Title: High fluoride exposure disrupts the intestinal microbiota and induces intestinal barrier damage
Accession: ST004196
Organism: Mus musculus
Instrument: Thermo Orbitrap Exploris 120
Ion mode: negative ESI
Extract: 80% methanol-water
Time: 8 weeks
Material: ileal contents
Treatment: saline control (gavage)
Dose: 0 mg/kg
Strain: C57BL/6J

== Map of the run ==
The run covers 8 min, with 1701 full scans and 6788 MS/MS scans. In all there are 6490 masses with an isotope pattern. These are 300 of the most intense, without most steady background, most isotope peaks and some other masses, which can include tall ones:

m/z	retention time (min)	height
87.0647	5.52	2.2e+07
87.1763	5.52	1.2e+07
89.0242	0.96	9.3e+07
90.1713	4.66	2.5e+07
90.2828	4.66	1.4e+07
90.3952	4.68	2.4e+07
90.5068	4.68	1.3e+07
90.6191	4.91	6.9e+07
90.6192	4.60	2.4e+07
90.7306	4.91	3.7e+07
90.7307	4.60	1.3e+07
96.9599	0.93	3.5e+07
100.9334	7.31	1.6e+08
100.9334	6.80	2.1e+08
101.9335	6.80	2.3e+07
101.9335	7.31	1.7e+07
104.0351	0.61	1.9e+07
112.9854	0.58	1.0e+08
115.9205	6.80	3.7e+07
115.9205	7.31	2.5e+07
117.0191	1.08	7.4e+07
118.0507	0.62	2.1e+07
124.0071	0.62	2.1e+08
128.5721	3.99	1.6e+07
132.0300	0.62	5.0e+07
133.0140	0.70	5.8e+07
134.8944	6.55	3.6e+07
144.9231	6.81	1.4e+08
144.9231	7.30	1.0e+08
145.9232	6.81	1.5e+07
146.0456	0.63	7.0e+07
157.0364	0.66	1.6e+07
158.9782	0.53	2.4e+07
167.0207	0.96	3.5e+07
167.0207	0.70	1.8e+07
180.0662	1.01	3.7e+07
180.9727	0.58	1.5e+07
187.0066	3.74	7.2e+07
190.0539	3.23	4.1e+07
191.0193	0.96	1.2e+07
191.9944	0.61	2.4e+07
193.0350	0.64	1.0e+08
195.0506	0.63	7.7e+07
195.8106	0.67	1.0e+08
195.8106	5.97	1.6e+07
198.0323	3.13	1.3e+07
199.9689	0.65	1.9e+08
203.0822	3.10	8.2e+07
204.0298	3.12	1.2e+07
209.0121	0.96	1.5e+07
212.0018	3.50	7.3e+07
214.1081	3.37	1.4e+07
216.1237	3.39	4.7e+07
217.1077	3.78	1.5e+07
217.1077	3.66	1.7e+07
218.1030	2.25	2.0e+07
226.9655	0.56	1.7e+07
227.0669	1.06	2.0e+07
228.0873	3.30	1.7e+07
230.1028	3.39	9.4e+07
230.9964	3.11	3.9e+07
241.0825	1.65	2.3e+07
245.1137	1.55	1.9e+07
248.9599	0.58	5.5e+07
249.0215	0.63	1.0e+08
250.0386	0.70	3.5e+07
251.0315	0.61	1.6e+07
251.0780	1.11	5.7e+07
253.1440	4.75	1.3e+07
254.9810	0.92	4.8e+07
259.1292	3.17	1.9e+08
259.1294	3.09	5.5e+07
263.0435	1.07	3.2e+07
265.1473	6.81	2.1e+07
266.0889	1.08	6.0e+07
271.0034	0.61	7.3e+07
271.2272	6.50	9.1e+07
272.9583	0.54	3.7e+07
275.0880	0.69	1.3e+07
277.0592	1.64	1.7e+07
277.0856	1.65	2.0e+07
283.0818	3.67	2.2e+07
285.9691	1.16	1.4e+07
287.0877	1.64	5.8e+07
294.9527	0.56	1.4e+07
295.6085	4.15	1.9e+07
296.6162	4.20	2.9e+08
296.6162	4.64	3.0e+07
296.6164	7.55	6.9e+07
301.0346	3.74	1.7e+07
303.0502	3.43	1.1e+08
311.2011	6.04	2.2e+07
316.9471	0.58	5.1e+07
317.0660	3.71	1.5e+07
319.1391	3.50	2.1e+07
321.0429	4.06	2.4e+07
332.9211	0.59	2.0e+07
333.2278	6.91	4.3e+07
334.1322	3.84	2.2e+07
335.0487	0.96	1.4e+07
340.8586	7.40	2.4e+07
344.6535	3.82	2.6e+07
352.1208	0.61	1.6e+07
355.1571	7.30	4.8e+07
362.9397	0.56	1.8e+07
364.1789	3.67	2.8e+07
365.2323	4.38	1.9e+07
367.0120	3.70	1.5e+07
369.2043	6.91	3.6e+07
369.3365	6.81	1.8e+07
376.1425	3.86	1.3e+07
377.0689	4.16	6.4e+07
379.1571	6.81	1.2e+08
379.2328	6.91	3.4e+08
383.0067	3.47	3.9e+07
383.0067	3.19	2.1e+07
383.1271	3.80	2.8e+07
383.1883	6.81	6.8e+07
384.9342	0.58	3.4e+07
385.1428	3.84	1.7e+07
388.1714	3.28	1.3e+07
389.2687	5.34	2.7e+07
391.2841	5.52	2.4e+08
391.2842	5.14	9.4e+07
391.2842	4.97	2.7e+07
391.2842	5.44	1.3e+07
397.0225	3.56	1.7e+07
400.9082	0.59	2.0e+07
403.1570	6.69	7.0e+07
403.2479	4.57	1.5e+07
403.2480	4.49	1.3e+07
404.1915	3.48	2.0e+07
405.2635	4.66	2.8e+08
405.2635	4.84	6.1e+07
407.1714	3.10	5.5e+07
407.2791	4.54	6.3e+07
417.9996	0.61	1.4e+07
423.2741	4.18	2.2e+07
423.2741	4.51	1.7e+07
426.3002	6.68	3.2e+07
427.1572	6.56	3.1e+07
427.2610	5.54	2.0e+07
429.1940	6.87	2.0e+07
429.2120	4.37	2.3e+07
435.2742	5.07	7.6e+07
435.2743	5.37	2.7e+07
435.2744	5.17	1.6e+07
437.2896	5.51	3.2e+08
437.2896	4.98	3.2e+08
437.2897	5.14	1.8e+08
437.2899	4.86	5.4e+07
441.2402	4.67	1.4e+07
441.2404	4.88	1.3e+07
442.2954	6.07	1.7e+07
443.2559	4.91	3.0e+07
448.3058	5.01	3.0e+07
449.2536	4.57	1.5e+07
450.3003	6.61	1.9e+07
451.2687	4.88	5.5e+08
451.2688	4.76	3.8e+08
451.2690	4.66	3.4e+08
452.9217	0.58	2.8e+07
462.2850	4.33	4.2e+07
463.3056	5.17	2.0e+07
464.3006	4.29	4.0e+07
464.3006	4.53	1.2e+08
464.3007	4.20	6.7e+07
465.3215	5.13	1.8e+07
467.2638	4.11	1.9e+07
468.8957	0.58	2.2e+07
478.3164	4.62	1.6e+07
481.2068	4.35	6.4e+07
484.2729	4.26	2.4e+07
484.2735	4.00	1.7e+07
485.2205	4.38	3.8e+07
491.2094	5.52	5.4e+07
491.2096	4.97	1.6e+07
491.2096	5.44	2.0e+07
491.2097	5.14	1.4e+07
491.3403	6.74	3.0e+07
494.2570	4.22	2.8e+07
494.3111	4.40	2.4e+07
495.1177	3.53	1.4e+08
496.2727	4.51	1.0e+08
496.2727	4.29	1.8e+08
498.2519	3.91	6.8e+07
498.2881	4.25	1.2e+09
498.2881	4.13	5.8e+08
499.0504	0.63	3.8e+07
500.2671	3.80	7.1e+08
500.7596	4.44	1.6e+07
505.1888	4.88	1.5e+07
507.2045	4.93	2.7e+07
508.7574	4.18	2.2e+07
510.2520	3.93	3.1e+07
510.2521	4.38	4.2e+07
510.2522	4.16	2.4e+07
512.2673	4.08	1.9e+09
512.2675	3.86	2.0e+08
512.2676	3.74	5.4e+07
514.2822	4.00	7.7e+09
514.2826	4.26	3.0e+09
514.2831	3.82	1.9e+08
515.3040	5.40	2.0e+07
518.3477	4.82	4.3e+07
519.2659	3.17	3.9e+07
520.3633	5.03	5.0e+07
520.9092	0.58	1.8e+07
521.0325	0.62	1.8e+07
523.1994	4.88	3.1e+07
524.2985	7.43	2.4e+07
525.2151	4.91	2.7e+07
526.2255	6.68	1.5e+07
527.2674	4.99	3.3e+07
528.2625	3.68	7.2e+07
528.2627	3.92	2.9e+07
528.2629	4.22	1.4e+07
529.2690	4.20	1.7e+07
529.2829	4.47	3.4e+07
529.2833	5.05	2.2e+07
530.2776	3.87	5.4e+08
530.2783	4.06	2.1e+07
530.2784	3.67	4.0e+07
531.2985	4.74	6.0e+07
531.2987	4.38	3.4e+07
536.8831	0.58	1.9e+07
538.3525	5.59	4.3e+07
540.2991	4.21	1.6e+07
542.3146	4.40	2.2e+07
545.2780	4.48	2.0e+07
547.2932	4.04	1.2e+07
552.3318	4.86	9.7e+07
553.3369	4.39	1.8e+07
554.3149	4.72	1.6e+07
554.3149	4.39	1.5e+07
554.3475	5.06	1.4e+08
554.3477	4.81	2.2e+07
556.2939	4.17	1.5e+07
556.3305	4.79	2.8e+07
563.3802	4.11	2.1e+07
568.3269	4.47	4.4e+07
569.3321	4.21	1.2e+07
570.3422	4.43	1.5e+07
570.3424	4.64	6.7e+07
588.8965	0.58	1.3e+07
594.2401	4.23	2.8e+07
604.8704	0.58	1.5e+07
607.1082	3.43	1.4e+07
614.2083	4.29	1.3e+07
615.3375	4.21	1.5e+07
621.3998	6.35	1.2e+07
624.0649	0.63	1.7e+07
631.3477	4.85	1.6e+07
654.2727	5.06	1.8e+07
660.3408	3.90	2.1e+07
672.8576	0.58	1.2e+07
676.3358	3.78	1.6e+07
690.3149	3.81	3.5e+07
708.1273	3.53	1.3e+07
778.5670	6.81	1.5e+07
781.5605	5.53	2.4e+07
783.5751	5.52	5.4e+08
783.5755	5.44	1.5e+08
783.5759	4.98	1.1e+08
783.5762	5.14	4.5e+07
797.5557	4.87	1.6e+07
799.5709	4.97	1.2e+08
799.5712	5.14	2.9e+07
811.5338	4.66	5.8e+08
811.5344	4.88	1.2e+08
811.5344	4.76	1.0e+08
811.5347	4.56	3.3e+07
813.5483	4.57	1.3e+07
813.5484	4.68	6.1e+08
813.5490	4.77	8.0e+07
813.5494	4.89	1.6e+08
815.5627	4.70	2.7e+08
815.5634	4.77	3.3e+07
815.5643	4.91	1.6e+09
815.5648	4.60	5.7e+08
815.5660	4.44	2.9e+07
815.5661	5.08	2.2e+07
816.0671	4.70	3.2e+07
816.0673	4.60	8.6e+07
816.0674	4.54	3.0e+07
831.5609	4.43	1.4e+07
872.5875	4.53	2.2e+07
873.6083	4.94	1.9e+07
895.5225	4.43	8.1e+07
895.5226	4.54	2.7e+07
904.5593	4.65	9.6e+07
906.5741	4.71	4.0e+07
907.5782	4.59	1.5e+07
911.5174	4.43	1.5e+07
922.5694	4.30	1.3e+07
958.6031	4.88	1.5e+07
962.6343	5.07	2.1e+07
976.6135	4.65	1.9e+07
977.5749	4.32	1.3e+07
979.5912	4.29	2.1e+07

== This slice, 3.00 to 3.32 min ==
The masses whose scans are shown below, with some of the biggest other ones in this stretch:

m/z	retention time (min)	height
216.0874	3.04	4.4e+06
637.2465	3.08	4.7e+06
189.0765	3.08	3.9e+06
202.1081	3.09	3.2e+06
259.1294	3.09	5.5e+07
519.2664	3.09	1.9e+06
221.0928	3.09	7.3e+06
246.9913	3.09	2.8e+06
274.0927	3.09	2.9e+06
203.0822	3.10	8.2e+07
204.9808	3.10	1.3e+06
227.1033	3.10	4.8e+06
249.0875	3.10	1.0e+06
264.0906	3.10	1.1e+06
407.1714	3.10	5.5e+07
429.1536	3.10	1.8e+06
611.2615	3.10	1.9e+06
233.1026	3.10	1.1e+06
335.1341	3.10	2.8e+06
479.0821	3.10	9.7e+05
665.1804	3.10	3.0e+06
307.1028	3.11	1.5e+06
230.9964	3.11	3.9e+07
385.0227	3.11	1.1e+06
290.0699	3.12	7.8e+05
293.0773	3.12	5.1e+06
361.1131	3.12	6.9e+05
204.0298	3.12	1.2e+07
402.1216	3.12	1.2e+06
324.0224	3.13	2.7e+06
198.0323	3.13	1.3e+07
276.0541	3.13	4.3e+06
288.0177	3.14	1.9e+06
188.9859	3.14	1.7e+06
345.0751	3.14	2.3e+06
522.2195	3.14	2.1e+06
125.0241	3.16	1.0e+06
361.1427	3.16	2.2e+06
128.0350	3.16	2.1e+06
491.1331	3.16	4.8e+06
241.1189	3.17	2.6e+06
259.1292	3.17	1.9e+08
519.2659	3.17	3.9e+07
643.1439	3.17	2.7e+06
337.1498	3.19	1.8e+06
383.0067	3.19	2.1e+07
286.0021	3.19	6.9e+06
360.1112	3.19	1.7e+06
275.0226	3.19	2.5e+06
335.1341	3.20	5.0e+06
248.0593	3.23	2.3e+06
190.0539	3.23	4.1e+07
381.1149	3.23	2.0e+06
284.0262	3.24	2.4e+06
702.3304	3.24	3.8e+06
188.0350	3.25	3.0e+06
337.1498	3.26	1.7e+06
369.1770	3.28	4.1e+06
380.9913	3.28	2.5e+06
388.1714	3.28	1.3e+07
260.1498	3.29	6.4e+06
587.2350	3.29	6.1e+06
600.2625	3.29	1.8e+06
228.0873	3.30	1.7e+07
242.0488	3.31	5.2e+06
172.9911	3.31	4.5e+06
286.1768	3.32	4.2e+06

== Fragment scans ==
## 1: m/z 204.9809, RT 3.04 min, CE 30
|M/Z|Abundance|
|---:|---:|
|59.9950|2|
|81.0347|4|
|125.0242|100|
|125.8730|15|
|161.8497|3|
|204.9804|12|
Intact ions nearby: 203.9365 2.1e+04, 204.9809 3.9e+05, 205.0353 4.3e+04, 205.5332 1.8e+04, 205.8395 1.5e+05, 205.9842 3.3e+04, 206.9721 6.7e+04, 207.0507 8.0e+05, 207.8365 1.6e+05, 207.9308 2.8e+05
Ion C6H5O6S-, likely [M-H]- of C6H6O6S; structure open.
Assigned peaks:
- 125.0242: C6H5O3- (loss of SO3)
- 204.9804: C6H5O6S- precursor

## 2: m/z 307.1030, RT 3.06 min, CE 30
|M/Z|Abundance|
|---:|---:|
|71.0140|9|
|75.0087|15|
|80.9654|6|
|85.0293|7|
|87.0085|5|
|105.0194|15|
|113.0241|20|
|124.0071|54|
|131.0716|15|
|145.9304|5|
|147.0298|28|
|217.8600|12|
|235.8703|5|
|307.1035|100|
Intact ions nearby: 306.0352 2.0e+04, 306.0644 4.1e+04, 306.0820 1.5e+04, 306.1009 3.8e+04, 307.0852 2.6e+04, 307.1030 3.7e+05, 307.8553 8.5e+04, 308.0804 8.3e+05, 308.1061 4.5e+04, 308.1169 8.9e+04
Tentative composition C12H19O9-. A better scan would help confirm this.
Assigned peaks:
- 71.0140: C3H3O2-
- 75.0087: C2H3O3-
- 85.0293: C4H5O2-
- 87.0085: C3H3O3-
- 105.0194: C3H5O4-
- 113.0241: C5H5O3-
- 131.0716: C6H11O3-
- 147.0298: C5H7O5-
- 307.1035: C12H19O9- precursor

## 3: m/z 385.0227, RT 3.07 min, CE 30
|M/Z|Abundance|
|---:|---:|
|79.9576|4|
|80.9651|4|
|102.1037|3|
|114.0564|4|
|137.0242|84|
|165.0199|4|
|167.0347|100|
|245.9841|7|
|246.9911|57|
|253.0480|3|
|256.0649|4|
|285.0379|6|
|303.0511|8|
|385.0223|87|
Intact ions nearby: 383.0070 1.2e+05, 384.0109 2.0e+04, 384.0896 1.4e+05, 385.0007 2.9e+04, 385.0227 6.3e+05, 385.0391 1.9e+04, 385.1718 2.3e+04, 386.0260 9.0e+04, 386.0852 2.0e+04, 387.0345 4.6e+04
Tentative composition C15H13O10S-.
Assigned peaks:
- 80.9651: HO3S-
- 137.0242: C7H5O3-
- 167.0347: C8H7O4-
- 246.9911: C8H7O7S-
- 303.0511: C15H11O7- (loss of H2O3S)
- 385.0223: C15H13O10S- precursor

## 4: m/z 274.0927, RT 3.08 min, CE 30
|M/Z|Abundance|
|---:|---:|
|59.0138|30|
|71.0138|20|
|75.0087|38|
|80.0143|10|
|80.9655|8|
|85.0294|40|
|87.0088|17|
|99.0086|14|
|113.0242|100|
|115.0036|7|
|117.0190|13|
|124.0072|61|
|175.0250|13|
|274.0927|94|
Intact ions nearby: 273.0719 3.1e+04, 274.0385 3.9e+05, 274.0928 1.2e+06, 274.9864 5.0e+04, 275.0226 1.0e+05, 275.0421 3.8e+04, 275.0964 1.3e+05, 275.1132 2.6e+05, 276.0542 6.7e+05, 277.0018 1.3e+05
Ion C11H16NO7-, likely [M-H]- of C11H17NO7; structure open. Class: Organooxygen compounds.
Assigned peaks:
- 59.0138: C2H3O2-
- 71.0138: C3H3O2-
- 75.0087: C2H3O3-
- 80.0143: C4H2NO-
- 85.0294: C4H5O2-
- 87.0088: C3H3O3-
- 99.0086: C4H3O3-
- 113.0242: C5H5O3-
- 115.0036: C4H3O4-
- 117.0190: C4H5O4-
- 175.0250: C6H7O6- (loss of C5H9NO)
- 274.0927: C11H16NO7- precursor

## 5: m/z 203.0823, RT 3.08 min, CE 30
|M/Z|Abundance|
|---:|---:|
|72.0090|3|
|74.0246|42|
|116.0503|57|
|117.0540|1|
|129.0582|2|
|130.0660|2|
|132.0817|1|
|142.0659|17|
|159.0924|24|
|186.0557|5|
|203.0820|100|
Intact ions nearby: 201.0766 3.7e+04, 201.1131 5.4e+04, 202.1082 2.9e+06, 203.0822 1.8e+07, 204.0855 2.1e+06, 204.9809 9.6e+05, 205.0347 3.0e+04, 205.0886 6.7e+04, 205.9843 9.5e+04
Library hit: Tryptophan; C11H12N2O2; [M-H]-; NC(Cc1c[nH]c2ccccc12)C(=O)O. Regioisomers cannot be ruled out by MS2. (Organoheterocyclic compounds > Indoles and derivatives).
Assigned peaks:
- 72.0090: C2H2NO2-
- 74.0246: C2H4NO2- glycinate
- 116.0503: C8H6N- from *c1c[nH]c2ccccc12
- 142.0659: C10H8N- (loss of CH3NO2)
- 159.0924: C10H11N2- (loss of CO2)
- 186.0557: C11H8NO2- (loss of NH3)
- 203.0820: C11H11N2O2- precursor

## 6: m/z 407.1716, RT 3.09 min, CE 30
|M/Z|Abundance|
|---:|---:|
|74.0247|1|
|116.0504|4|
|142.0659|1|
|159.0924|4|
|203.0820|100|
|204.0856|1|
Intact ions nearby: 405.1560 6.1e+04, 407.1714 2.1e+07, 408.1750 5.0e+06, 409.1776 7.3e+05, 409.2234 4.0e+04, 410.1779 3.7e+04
Appears at about the same time as scan 5, and together they fit one molecule, C11H12N2O2, as [M-H]- there and [2M-H]- here. So this ion is probably C22H23N4O4-.
Assigned peaks:
- 116.0504: C8H6N-
- 159.0924: C10H11N2-
- 203.0820: C11H11N2O2-

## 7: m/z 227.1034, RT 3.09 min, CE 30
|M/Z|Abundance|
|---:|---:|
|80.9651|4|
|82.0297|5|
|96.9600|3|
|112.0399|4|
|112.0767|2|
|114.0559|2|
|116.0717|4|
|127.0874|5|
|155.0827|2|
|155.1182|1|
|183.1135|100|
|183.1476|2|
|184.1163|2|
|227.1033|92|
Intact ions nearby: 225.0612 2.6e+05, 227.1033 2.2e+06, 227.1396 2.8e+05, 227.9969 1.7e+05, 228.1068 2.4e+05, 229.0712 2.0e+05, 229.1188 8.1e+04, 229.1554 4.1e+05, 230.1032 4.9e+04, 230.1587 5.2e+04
The ion is C10H15N2O4-. Class: Carboxylic acids and derivatives. Possibly formed in the source.
Assigned peaks:
- 82.0297: C4H4NO-
- 112.0399: C5H6NO2-
- 127.0874: C6H11N2O-
- 183.1135: C9H15N2O2- (loss of CO2)
- 227.1033: C10H15N2O4- precursor

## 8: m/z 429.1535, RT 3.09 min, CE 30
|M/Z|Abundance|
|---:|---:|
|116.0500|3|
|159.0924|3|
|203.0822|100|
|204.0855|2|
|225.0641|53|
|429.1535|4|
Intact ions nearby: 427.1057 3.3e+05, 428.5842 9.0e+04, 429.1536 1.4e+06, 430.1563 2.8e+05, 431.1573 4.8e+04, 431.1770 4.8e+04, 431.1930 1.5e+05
Elutes with scan 5, and the two masses fit one molecule, C11H12N2O2, as [M-H]- there and [2M+Na-2H]- here. The ion is then C22H22N4NaO4-.
Assigned peaks:
- 203.0822: C11H11N2O2-
- 225.0641: C11H10N2NaO2-
- 429.1535: C22H22N4NaO4- precursor

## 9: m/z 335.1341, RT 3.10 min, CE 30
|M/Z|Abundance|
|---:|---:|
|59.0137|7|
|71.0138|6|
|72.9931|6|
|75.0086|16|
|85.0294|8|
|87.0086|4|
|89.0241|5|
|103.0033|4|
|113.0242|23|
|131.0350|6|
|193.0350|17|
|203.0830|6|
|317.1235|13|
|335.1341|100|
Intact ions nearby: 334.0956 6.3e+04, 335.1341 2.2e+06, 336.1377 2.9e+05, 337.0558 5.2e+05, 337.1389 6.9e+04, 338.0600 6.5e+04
Ion C14H23O9-, likely [M-H]- of C14H24O9; structure open.
Assigned peaks:
- 59.0137: C2H3O2-
- 71.0138: C3H3O2-
- 72.9931: C2HO3-
- 75.0086: C2H3O3-
- 85.0294: C4H5O2-
- 87.0086: C3H3O3-
- 89.0241: C3H5O3-
- 103.0033: C3H3O4-
- 113.0242: C5H5O3-
- 131.0350: C5H7O4-
- 193.0350: C6H9O7-
- 317.1235: C14H21O8- (loss of H2O)
- 335.1341: C14H23O9- precursor

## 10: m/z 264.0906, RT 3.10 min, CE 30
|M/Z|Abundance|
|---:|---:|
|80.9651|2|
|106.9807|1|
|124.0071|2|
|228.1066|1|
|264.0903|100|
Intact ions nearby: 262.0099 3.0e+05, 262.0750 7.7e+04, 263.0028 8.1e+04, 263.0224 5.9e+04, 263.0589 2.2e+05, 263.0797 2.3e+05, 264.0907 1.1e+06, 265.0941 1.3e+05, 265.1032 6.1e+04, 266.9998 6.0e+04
Ion C10H18NO5S-, likely [M-H]- of C10H19NO5S; structure open.
Assigned peaks:
- 80.9651: HO3S-
- 106.9807: C2H3O3S-
- 124.0071: C2H6NO3S-
- 264.0903: C10H18NO5S- precursor

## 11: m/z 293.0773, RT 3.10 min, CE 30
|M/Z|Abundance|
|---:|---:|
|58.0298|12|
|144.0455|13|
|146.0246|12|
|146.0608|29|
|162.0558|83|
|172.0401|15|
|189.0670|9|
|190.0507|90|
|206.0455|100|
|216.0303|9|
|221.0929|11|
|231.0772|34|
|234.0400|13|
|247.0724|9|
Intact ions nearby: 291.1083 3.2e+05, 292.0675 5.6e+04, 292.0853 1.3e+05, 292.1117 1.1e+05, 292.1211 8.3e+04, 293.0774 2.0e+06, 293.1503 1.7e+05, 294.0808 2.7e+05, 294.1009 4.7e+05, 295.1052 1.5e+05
The ion is C13H13N2O6-.
Assigned peaks:
- 58.0298: C2H4NO-
- 144.0455: C9H6NO-
- 146.0608: C9H8NO-
- 162.0558: C9H8NO2-
- 172.0401: C10H6NO2-
- 189.0670: C10H9N2O2-
- 190.0507: C10H8NO3-
- 206.0455: C10H8NO4- (loss of C3H5NO2)
- 216.0303: C11H6NO4- (loss of C2H7NO2)
- 221.0929: C11H13N2O3- (loss of C2O3)
- 231.0772: C12H11N2O3- (loss of CH2O3)
- 234.0400: C11H8NO5- (loss of C2H5NO)
- 247.0724: C12H11N2O4- (loss of CH2O2)

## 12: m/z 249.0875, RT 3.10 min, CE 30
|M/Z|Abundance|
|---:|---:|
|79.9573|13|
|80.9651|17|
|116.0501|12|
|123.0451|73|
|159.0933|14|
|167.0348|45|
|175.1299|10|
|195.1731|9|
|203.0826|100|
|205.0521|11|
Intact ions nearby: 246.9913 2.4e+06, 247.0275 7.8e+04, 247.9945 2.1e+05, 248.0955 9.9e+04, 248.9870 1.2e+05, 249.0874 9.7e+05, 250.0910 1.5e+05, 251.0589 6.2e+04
Appears at about the same time as scan 5, and the two masses fit one molecule, C11H12N2O2, as [M-H]- there and [M+HCOO]- here. That would make the ion C12H13N2O4-.
Assigned peaks:
- 116.0501: C8H6N-
- 123.0451: C7H7O2-
- 159.0933: C10H11N2- (loss of C2H2O4)
- 167.0348: C8H7O4- (loss of C4H6N2)
- 203.0826: C11H11N2O2- (loss of CH2O2)

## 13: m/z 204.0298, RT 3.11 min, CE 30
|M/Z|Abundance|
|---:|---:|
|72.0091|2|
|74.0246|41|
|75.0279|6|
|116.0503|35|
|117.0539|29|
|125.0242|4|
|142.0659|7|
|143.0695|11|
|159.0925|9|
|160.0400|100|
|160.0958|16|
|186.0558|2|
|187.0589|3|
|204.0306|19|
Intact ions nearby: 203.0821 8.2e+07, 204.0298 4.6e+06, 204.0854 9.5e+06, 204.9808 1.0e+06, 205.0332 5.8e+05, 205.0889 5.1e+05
Ion C10H6NO4-, likely [M-H]- of C10H7NO4; structure open.
Assigned peaks:
- 116.0503: C8H6N- (loss of C2O4)
- 160.0400: C9H6NO2- (loss of CO2)
- 204.0306: C10H6NO4- precursor
Possible structures for C10H7NO4 [M-H]- (probability):
- xanthurenic acid, O=C(O)c1cc(O)c2cccc(O)c2n1 (0.06)
- 1H-indole-2,7-dicarboxylic acid, O=C(O)c1cc2cccc(C(=O)O)c2[nH]1 (0.05)
- not listed (0.89)

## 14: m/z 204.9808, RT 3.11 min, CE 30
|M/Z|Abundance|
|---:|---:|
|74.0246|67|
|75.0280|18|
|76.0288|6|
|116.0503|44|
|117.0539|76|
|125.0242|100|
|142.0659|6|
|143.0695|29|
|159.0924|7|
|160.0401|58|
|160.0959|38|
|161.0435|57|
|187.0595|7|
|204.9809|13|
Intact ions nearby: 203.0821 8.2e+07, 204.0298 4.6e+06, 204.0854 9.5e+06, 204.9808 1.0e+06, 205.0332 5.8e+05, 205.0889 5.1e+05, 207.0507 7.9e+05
The ion is C6H5O6S-. A better scan would help confirm this. Some main peaks are unassigned, so the spectrum may be mixed. The spectrum may be mixed.

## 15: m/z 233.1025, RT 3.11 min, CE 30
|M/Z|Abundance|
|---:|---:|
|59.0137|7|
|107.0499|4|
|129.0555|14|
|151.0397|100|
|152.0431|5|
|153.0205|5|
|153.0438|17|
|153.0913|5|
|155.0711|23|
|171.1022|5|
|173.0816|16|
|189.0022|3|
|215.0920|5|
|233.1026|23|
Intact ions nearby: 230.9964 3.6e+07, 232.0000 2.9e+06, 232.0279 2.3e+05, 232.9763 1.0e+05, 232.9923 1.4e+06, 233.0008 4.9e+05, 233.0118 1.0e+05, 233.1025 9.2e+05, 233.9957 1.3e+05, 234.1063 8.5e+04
The ion is C10H17O6-.
Assigned peaks:
- 59.0137: C2H3O2-
- 129.0555: C6H9O3-
- 151.0397: C8H7O3-
- 153.0913: C9H13O2- (loss of CH4O4)
- 155.0711: C8H11O3- (loss of C2H6O3)
- 171.1022: C9H15O3- (loss of CH2O3)
- 173.0816: C8H13O4- (loss of C2H4O2)
- 215.0920: C10H15O5- (loss of H2O)
- 233.1026: C10H17O6- precursor

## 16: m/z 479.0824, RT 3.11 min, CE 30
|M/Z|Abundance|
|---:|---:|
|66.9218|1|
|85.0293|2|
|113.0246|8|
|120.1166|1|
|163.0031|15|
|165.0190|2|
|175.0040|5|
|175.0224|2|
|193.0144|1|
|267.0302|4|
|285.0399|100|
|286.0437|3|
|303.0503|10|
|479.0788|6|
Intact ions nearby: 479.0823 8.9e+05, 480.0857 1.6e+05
Ion C21H19O13-, likely [M-H]- of C21H20O13; structure open. Class: Flavonoids.
Assigned peaks:
- 113.0246: C5H5O3-
- 285.0399: C15H9O6-
- 303.0503: C15H11O7-
- 479.0788: C21H19O13- precursor

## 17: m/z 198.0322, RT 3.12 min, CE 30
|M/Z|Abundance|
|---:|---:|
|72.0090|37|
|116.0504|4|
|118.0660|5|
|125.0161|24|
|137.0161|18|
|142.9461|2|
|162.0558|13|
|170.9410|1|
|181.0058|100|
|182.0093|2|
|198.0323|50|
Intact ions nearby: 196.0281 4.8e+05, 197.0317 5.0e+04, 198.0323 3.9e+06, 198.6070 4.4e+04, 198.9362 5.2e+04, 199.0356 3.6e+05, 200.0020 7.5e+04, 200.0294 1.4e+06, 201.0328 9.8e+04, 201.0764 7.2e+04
The ion is C9H9ClNO2-. Class: Carboxylic acids and derivatives.
Assigned peaks:
- 72.0090: C2H2NO2-
- 118.0660: C8H8N- (loss of CHClO2)
- 125.0161: C7H6Cl- (loss of C2H3NO2)
- 137.0161: C8H6Cl- (loss of CH3NO2)
- 162.0558: C9H8NO2- (loss of HCl)
- 181.0058: C9H6ClO2- (loss of NH3)
- 198.0323: C9H9ClNO2- precursor

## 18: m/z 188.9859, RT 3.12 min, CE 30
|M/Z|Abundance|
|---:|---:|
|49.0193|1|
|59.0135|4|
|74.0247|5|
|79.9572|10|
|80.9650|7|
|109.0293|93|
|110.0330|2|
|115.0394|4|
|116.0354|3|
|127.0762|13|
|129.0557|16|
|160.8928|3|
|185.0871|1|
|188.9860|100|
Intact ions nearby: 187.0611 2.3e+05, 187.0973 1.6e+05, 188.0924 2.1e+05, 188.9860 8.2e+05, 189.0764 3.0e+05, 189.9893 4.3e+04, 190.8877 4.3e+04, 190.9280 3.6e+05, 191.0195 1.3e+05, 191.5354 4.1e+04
Tentatively Pyrocatechol sulfate, O=S(=O)(O)Oc1ccccc1O (C6H6O5S, [M-H]-).
Assigned peaks:
- 80.9650: HO3S-
- 109.0293: C6H5O2- (loss of SO3)
- 188.9860: C6H5O5S- precursor
Possible structures for C6H6O5S [M-H]- (probability):
- Pyrocatechol sulfate, O=S(=O)(O)Oc1ccccc1O (0.56)
- 1-hydroxy-4-oxocyclohexa-2,5-diene-1-sulfonic acid, O=C1C=CC(O)(S(=O)(=O)O)C=C1 (0.05)
- Quinol sulfate, O=S(=O)(O)Oc1ccc(O)cc1 (0.04)
- 2,6-dioxocyclohex-3-ene-1-sulfonic acid, O=C1C=CCC(=O)C1S(=O)(=O)O (0.04)
- not listed (0.31)

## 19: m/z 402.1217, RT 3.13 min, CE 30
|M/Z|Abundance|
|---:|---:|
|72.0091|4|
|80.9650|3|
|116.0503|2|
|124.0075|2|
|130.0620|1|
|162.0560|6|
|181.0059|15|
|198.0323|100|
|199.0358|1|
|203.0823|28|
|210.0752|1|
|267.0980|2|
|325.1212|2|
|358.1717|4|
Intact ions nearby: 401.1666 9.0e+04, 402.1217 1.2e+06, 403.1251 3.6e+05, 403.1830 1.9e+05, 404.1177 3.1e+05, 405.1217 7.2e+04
The ion is C20H21ClN3O4-.
Assigned peaks:
- 162.0560: C9H8NO2-
- 181.0059: C9H6ClO2-
- 198.0323: C9H9ClNO2-
- 203.0823: C11H11N2O2-

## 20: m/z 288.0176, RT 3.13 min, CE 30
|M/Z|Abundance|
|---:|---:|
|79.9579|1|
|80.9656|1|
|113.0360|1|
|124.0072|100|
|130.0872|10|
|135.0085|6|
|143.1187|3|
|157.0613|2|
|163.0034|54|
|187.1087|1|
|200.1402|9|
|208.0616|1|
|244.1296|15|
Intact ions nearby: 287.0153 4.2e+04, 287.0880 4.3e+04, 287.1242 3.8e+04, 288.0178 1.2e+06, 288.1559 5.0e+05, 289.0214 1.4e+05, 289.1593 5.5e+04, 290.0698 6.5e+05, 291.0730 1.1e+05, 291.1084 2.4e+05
Formula candidates: C10H10NO7S- 0.86. Top candidate: [M-H]- of C10H11NO7S.

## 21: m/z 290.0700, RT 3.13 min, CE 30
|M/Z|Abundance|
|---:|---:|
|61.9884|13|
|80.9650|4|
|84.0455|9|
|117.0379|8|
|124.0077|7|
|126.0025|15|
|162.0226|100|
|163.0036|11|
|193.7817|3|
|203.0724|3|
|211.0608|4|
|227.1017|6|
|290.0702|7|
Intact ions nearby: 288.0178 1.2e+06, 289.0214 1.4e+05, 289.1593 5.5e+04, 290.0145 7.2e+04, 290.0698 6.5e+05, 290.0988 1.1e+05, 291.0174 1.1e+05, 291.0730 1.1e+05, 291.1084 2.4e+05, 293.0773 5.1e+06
The ion is C11H16NO6S-. This ion alone may not settle the call.
Assigned peaks:
- 84.0455: C4H6NO-
- 117.0379: C5H9OS-
- 124.0077: C2H6NO3S-
- 126.0025: C5H4NOS-
- 162.0226: C5H8NO3S-
- 211.0608: C10H11O5- (loss of CH5NOS)
- 290.0702: C11H16NO6S- precursor

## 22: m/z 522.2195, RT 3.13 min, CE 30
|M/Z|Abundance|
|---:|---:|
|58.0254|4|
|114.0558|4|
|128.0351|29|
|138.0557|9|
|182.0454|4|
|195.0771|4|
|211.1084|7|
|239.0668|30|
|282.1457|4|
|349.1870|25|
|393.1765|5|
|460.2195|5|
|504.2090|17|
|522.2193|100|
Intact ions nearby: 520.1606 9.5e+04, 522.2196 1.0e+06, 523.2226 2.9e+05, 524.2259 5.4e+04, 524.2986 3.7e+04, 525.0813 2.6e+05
Ion C23H32N5O9-, likely [M-H]- of C23H33N5O9; structure open. Class: Polypeptides.
Assigned peaks:
- 114.0558: C5H8NO2-
- 128.0351: C5H6NO3-
- 138.0557: C7H8NO2-
- 182.0454: C8H8NO4-
- 195.0771: C9H11N2O3-
- 211.1084: C10H15N2O3-
- 239.0668: C10H11N2O5-
- 282.1457: C13H20N3O4-
- 393.1765: C18H25N4O6-
- 460.2195: C22H30N5O6- (loss of CH2O3)
- 504.2090: C23H30N5O8- (loss of H2O)
- 522.2193: C23H32N5O9- precursor
Possible structures for C23H33N5O9 [M-H]- (probability):
- CC(NC(=O)C(CCC(=O)O)NC(=O)C1CCC(=O)N1)C(=O)N1CCCC1C(=O)N1CCCC1C(=O)O (in silico) (0.18)
- not listed (0.82)

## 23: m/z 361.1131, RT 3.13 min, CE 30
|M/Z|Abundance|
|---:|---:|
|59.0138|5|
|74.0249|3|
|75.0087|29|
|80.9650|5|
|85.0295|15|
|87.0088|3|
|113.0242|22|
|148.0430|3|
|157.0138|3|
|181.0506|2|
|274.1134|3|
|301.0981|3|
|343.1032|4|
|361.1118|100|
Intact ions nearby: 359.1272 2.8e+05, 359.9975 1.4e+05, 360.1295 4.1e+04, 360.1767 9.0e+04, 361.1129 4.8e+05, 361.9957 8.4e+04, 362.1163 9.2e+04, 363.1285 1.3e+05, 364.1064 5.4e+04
Tentative composition C15H21O10-.
Assigned peaks:
- 59.0138: C2H3O2-
- 75.0087: C2H3O3-
- 85.0295: C4H5O2-
- 87.0088: C3H3O3-
- 113.0242: C5H5O3-
- 157.0138: C6H5O5-
- 181.0506: C9H9O4-
- 343.1032: C15H19O9- (loss of H2O)
- 361.1118: C15H21O10- precursor

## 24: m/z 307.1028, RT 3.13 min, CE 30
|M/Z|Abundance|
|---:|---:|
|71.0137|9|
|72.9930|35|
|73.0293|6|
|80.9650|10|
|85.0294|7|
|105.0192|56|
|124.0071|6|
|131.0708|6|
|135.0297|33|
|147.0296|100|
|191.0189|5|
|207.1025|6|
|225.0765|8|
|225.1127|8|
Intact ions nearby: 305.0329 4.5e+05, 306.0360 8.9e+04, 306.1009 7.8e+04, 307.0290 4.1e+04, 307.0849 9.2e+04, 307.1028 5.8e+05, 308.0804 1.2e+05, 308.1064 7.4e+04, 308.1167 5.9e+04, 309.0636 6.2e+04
Tentative composition C12H19O9-.
Assigned peaks:
- 71.0137: C3H3O2-
- 72.9930: C2HO3-
- 73.0293: C3H5O2-
- 85.0294: C4H5O2-
- 105.0192: C3H5O4-
- 131.0708: C6H11O3-
- 135.0297: C4H7O5-
- 147.0296: C5H7O5-
- 191.0189: C6H7O7-
- 225.0765: C11H13O5-

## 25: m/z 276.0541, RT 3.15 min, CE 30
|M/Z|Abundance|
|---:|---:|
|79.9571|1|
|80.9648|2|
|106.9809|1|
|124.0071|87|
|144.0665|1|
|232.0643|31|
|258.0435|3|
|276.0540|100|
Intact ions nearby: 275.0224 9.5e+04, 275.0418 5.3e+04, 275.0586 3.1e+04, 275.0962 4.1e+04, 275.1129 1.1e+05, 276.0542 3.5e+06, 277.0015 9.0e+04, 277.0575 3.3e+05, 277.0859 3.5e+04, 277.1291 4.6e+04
Ion C10H14NO6S-, likely [M-H]- of C10H15NO6S; structure open. Class: Fatty Acyls.
Assigned peaks:
- 124.0071: C2H6NO3S-
- 232.0643: C9H14NO4S- (loss of CO2)
- 276.0540: C10H14NO6S- precursor

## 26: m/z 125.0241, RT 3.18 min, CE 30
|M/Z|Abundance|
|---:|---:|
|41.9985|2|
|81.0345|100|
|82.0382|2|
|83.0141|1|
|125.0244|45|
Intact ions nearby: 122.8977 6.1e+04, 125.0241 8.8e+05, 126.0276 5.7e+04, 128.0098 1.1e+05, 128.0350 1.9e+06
Ion C6H5O3-, likely [M-H]- of C6H6O3; structure open.
Assigned peaks:
- 81.0345: C5H5O- (loss of CO2)
- 125.0244: C6H5O3- precursor

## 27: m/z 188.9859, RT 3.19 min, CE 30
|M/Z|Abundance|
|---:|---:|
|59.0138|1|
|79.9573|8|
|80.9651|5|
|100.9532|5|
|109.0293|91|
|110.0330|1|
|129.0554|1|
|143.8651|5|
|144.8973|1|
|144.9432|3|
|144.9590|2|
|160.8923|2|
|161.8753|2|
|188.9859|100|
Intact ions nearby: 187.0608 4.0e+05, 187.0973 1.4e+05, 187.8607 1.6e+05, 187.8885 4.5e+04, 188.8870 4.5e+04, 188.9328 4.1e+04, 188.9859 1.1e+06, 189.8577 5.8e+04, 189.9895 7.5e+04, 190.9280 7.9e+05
Ion C6H5O5S-, likely [M-H]- of C6H6O5S; structure open.
Assigned peaks:
- 80.9651: HO3S-
- 109.0293: C6H5O2- (loss of SO3)
- 188.9859: C6H5O5S- precursor
Possible structures for C6H6O5S [M-H]- (probability):
- Pyrocatechol sulfate, O=S(=O)(O)Oc1ccccc1O (0.33)
- Quinol sulfate, O=S(=O)(O)Oc1ccc(O)cc1 (0.05)
- not listed (0.62)

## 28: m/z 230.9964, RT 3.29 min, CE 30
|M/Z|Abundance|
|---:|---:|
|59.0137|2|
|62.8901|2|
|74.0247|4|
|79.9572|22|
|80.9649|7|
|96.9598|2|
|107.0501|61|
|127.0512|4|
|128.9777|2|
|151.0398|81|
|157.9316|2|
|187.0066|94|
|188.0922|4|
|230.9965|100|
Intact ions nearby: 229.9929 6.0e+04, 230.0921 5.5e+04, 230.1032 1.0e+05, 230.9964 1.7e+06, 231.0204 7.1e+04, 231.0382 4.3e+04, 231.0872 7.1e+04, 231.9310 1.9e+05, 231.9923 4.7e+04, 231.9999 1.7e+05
The ion is C8H7O6S-. Class: Organic sulfuric acids and derivatives.
Assigned peaks:
- 80.9649: HO3S-
- 107.0501: C7H7O-
- 151.0398: C8H7O3- (loss of SO3)
- 187.0066: C7H7O4S- (loss of CO2)
- 230.9965: C8H7O6S- precursor

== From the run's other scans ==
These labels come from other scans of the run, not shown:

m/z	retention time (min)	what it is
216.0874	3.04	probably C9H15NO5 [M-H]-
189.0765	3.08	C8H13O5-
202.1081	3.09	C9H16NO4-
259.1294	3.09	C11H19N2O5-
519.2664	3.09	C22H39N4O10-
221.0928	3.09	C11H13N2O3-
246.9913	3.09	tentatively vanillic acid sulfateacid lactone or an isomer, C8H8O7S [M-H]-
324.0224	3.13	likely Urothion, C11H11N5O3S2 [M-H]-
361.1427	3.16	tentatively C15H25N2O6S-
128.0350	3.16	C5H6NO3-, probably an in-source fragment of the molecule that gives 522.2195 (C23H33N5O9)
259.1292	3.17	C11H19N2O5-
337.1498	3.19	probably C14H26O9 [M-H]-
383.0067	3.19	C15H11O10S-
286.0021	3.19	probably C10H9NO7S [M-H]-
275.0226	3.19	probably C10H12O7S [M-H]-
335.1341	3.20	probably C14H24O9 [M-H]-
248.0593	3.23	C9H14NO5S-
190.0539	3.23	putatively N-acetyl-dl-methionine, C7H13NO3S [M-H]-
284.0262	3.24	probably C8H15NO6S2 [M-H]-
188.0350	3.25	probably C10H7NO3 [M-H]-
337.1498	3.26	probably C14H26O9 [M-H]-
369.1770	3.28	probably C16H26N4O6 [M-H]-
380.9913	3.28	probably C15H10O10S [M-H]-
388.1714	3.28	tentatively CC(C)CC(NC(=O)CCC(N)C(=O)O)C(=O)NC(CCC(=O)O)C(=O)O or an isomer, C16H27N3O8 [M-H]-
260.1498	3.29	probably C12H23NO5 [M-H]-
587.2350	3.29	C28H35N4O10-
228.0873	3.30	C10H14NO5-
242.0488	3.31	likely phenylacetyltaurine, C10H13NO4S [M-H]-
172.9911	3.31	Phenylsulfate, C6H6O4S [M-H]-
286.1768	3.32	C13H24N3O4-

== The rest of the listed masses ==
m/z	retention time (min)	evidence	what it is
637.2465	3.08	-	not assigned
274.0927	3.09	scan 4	probably C11H17NO7 [M-H]-
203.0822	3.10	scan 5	putatively Tryptophan, C11H12N2O2 [M-H]-
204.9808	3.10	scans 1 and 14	probably C6H6O6S [M-H]-
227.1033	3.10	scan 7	C10H15N2O4-
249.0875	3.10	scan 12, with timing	probably [M+HCOO]- of the molecule that gives 203.0822 (putatively Tryptophan)
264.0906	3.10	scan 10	probably C10H19NO5S [M-H]-
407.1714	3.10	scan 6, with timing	probably [2M-H]- of the molecule that gives 203.0822 (putatively Tryptophan)
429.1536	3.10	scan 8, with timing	probably [2M+Na-2H]- of the molecule that gives 203.0822 (putatively Tryptophan)
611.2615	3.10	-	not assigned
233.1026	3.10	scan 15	C10H17O6-
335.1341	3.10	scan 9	probably C14H24O9 [M-H]-
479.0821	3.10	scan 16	probably C21H20O13 [M-H]-
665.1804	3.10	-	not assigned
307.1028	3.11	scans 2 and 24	tentatively C12H19O9-
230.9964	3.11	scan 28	C8H7O6S-
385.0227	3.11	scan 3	tentatively C15H13O10S-
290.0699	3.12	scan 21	probably C11H16NO6S-
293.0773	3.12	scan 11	C13H13N2O6-
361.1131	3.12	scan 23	tentatively C15H21O10-
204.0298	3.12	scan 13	probably C10H7NO4 [M-H]-
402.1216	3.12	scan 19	C20H21ClN3O4-
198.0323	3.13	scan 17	C9H9ClNO2-
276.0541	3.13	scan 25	probably C10H15NO6S [M-H]-
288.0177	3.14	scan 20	not assigned
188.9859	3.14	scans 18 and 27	tentatively Pyrocatechol sulfate, C6H6O5S [M-H]-
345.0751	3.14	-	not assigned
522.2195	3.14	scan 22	probably C23H33N5O9 [M-H]-
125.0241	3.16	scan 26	probably C6H6O3 [M-H]-
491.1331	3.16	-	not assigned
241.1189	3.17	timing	probably [M-H-H2O]- of the molecule that gives 259.1292 (C11H20N2O5)
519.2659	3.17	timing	probably [2M-H]- of the molecule that gives 259.1292 (C11H20N2O5)
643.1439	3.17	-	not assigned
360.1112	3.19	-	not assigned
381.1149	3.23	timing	probably [2M-H]- of the molecule that gives 190.0539 (putatively N-acetyl-dl-methionine)
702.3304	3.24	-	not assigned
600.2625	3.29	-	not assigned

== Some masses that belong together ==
- At 3.10 min, 4 masses probably come from one molecule, putatively Tryptophan (C11H12N2O2): 203.0822 [M-H]-, 249.0875 [M+HCOO]-, 407.1714 [2M-H]- and 429.1536 [2M+Na-2H]-.
- At 3.14 min, 2 masses probably come from one molecule, C23H33N5O9: 522.2195 [M-H]- and 128.0350 fragment.
- At 3.17 min, 3 masses probably come from one molecule, C11H20N2O5: 259.1292 [M-H]-, 241.1189 [M-H-H2O]- and 519.2659 [2M-H]-.
- At 3.23 min, 2 masses probably come from one molecule, putatively N-acetyl-dl-methionine (C7H13NO3S): 190.0539 [M-H]- and 381.1149 [2M-H]-.